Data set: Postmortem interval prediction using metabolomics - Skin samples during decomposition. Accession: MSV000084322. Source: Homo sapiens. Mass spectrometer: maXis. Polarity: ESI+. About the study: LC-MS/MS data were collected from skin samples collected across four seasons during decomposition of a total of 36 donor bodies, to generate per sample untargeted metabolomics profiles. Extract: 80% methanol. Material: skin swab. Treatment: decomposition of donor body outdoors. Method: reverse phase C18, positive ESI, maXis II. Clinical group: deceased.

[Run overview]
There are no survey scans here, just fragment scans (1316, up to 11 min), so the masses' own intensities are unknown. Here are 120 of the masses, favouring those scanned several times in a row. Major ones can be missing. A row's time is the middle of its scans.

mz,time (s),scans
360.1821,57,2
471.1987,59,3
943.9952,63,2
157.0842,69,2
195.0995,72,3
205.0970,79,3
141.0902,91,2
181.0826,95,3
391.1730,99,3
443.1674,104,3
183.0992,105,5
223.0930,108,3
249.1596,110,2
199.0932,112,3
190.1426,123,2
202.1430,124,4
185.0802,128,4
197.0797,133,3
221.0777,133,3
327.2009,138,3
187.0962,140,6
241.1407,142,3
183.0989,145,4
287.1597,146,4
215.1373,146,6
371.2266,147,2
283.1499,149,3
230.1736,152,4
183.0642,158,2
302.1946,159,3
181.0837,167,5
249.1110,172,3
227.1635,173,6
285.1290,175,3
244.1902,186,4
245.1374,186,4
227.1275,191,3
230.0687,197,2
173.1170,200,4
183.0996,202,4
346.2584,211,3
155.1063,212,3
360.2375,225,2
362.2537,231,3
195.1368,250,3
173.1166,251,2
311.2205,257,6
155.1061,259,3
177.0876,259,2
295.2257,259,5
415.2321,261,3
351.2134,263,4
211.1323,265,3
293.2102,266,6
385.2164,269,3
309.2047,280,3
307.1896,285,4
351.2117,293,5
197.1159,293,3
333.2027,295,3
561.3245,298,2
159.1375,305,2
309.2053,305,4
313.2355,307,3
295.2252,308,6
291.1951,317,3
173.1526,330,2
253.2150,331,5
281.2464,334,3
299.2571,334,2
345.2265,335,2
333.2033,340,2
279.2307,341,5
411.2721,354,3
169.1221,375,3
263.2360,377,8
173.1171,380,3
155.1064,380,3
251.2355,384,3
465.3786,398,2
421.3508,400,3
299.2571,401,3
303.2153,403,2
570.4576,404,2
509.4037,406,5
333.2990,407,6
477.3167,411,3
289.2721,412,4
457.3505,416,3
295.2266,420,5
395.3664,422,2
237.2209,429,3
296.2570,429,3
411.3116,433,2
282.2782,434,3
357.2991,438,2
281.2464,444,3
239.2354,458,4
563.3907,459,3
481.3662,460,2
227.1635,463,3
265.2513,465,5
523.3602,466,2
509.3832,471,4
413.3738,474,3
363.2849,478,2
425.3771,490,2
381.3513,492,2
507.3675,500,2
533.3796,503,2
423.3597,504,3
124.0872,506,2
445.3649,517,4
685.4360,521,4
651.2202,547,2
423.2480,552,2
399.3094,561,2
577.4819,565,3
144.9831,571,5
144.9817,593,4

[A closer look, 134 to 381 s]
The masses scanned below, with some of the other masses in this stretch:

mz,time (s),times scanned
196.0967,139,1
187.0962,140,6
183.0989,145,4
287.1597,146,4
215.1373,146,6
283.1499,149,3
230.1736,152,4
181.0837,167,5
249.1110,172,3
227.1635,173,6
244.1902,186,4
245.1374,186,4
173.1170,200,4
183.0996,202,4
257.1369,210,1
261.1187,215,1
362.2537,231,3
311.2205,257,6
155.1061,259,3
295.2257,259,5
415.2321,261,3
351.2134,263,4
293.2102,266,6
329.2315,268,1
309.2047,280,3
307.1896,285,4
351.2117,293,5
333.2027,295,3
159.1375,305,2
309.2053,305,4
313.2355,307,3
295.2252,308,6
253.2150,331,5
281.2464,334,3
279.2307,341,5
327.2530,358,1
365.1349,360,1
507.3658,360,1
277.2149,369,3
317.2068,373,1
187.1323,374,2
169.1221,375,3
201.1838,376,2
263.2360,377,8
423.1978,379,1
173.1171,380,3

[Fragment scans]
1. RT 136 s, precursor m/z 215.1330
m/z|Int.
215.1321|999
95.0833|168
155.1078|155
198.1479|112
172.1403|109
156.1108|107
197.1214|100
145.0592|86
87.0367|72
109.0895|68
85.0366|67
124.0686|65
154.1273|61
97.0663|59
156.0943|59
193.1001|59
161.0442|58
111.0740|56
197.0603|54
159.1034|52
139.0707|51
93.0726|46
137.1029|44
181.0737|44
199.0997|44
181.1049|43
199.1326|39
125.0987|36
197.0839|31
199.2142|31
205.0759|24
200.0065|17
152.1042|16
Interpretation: Not annotated.

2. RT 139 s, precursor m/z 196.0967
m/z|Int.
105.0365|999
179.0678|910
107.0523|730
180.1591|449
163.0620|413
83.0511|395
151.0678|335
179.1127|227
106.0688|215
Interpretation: Best ion formula, uncertain: C10H14NO3+.

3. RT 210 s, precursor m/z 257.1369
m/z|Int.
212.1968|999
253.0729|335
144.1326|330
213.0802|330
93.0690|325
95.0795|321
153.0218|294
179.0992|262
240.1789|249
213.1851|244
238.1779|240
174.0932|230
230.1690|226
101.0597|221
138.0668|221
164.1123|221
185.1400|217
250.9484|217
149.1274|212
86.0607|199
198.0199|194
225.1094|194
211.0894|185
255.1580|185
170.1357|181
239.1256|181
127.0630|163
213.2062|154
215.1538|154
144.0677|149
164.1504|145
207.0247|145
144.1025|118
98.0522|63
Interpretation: Losses from the precursor: H2O to 239.1256. Fragments with one fitting formula: 149.1274 C6H17N2O2+, 86.0607 C4H8NO+.

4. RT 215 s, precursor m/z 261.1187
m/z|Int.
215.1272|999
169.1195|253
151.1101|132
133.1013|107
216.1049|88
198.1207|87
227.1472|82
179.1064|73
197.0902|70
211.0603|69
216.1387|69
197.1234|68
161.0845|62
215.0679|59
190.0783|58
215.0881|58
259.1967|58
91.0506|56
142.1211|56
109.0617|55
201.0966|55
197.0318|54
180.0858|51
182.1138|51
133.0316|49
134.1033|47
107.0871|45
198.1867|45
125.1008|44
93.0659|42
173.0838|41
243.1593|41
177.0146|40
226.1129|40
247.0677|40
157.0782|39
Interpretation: Formula candidates: C9H17N4O5+ 0.11.

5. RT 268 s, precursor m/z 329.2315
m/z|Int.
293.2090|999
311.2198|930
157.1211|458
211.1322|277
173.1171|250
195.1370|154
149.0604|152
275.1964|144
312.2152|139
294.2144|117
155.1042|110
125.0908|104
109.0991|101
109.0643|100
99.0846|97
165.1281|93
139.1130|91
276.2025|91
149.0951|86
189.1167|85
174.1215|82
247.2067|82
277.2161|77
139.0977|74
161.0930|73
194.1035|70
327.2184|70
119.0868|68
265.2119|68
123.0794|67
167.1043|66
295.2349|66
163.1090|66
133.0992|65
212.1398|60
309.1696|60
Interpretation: Fragment formulas: 311.2198 C18H31O4+, 293.2090 C18H29O3+. Ion C18H33O5+, likely [M+H]+ of C18H32O5; structure open. Confidence 0.80.

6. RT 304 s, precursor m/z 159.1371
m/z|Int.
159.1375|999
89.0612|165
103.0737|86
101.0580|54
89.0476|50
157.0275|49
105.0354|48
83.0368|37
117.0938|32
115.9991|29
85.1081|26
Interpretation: Ion C9H19O2+, likely [M+H]+ of C9H18O2; structure open. Confidence 0.95.
Candidates for C9H18O2 [M+H]+, with the chance of each:
- Methyl n-octanoate, CCCCCCCC(=O)OC (29%)
- Pentyl butyrate, CCCCCOC(=O)CCC (10%)
- Perlargonic acid, CCCCCCCCC(=O)O (8%)
- other (53%)

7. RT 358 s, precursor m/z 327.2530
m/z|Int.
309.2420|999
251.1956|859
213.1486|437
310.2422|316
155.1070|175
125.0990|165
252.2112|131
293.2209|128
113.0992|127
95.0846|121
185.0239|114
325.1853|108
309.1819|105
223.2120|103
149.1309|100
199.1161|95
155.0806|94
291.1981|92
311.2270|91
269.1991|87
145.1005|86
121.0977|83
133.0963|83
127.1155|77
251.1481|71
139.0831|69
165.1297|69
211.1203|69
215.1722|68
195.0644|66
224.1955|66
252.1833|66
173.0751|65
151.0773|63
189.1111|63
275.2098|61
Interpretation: Losses from the precursor: H2O to 309.2420. Best ion formula, uncertain: C19H35O4+.

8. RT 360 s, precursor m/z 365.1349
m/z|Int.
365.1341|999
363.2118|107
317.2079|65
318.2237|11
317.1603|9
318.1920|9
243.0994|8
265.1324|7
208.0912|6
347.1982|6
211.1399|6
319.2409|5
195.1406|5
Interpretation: Composition C20H22NaO5+; not identified further. This ion alone may not settle the call.

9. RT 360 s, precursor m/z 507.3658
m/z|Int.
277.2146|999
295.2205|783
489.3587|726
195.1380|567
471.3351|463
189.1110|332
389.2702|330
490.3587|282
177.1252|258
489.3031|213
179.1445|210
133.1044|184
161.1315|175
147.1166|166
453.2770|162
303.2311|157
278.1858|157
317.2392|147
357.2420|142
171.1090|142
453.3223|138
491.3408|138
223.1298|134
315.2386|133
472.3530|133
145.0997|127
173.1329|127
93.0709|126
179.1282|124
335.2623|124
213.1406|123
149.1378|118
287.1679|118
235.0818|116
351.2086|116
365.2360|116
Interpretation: Losses from the precursor: H2O to 489.3587. Best ion formula, uncertain: C30H51O6+. Confidence 0.67.

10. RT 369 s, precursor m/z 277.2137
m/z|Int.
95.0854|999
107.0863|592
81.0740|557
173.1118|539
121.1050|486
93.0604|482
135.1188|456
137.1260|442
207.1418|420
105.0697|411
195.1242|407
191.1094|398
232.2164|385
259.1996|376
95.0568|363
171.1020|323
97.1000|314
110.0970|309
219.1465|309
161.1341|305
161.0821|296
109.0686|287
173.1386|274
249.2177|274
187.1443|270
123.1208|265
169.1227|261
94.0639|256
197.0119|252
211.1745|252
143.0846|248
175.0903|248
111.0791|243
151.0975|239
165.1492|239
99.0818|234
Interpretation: Losses from the precursor: CO to 249.2177. Fragments with one fitting formula: 97.1000 C7H13+.

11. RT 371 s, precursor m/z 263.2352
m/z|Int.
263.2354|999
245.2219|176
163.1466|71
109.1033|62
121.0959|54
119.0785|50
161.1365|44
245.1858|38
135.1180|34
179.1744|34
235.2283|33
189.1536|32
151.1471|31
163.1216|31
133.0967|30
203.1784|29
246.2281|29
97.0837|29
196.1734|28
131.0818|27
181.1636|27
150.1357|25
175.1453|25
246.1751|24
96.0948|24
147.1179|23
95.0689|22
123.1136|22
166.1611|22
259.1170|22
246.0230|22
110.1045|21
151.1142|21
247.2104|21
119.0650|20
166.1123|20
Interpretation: Best ion formula, uncertain: C18H31O+.

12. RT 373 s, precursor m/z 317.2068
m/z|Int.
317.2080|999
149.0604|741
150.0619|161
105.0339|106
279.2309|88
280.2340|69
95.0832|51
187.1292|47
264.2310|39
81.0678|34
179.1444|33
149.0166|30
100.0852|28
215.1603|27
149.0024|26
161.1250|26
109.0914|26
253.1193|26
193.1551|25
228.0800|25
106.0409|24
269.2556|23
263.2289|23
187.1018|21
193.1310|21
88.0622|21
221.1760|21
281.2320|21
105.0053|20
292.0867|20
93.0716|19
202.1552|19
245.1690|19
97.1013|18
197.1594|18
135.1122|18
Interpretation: Best ion formula, uncertain: C20H29O3+. This scan alone may not settle the call. Confidence 0.68.

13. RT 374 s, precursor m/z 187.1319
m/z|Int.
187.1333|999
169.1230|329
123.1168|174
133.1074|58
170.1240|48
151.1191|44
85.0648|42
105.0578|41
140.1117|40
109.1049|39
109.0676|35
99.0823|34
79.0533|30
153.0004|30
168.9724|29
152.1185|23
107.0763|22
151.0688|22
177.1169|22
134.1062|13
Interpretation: Losses from the precursor: H2O to 169.1230, CH2O2 + H2O to 123.1168. Ion C10H19O3+, likely [M+H]+ of C10H18O3; structure open. Confidence 0.87.
Candidates for C10H18O3 [M+H]+, with the chance of each:
- 10-oxocapric acid, O=CCCCCCCCCC(=O)O (11%)
- 5-(1-hydroxy-3-methylbutyl)-4-methyloxolan-2-one, CC(C)CC(O)C1OC(=O)CC1C (6%)
- 9-oxo capric acid, CC(=O)CCCCCCCC(=O)O (4%)
- other (79%)

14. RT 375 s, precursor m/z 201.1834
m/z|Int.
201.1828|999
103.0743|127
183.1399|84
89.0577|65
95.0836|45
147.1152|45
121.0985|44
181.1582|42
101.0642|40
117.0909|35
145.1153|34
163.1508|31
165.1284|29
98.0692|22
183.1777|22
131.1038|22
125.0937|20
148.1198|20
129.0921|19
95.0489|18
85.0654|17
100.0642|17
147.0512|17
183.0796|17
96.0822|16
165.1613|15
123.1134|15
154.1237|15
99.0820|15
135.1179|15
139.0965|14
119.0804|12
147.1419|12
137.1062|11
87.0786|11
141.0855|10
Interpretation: Losses from the precursor: 2 H2O to 165.1613. Best ion formula, uncertain: C12H25O2+.

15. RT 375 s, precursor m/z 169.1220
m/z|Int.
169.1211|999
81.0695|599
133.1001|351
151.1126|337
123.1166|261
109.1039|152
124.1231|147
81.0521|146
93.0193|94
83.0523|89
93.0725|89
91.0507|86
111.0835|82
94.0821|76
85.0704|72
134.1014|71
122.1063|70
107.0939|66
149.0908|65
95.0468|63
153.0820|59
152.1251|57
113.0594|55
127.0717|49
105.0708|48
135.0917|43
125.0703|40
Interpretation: Losses from the precursor: H2O to 151.1126, 2 H2O to 133.1001, CH2O2 to 123.1166. Peaks explained: 133.1001 C10H13+, 81.0695 C6H9+. Ion C10H17O2+, likely [M+H]+ of C10H16O2; structure open. Confidence 0.83.
Candidates for C10H16O2 [M+H]+, with the chance of each:
- 5-hex-4-enyloxolan-2-one, CC=CCCCC1CCC(=O)O1 (15%)
- Massoia lactone, CCCCCC1CC=CC(=O)O1 (10%)
- jasmolactone, CC=CCCC1CCCC(=O)O1 (9%)
- 4-(4-methylpent-3-en-1-yl)butyrolactone, CC(C)=CCCC1COC(=O)C1 (4%)
- UNII-X12NB2ST6R, CCC=CCCC1CCC(=O)O1 (4%)
- other (58%)

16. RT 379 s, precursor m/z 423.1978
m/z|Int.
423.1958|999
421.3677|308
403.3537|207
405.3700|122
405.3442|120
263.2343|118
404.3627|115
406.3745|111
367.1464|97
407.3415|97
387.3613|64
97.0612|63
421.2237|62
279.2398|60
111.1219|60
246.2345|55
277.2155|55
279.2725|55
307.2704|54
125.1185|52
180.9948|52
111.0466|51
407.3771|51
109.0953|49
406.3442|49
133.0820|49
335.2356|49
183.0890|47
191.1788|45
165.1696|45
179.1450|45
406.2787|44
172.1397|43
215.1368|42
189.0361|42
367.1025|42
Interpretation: Best ion formula, uncertain: C20H32NaO8+. This ion alone may not settle the call.

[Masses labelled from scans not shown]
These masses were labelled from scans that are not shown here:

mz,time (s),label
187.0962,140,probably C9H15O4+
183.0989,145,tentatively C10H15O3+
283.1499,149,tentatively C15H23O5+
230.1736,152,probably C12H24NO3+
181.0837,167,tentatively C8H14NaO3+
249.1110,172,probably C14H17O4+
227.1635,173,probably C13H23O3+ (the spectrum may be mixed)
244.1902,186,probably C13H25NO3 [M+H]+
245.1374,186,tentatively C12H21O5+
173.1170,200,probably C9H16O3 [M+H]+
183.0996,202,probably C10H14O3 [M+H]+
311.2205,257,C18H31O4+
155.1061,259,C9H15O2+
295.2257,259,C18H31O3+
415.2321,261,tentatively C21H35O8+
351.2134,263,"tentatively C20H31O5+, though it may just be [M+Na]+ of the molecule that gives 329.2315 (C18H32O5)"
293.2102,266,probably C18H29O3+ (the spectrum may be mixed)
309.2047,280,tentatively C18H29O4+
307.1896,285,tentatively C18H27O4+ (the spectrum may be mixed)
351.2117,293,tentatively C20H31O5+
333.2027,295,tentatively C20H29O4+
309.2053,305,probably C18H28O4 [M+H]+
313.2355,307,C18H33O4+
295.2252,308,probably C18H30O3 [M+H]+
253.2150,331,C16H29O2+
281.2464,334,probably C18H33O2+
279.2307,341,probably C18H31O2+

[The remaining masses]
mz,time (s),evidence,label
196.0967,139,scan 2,tentatively C10H14NO3+
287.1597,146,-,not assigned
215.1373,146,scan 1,not assigned
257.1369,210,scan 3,not assigned
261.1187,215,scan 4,not assigned
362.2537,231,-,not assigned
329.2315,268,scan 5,probably C18H32O5 [M+H]+
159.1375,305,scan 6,probably C9H18O2 [M+H]+
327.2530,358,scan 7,tentatively C19H35O4+
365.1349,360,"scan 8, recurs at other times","probably C20H22NaO5+ (perhaps background, or a peak's tail)"
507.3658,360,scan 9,tentatively C30H51O6+
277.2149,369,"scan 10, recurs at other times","not assigned (perhaps background, or a peak's tail)"
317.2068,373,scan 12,tentatively C20H29O3+
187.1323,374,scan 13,probably C10H18O3 [M+H]+
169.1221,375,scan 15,probably C10H16O2 [M+H]+
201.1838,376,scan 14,tentatively C12H25O2+
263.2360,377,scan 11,tentatively C18H31O+
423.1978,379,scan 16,tentatively C20H32NaO8+
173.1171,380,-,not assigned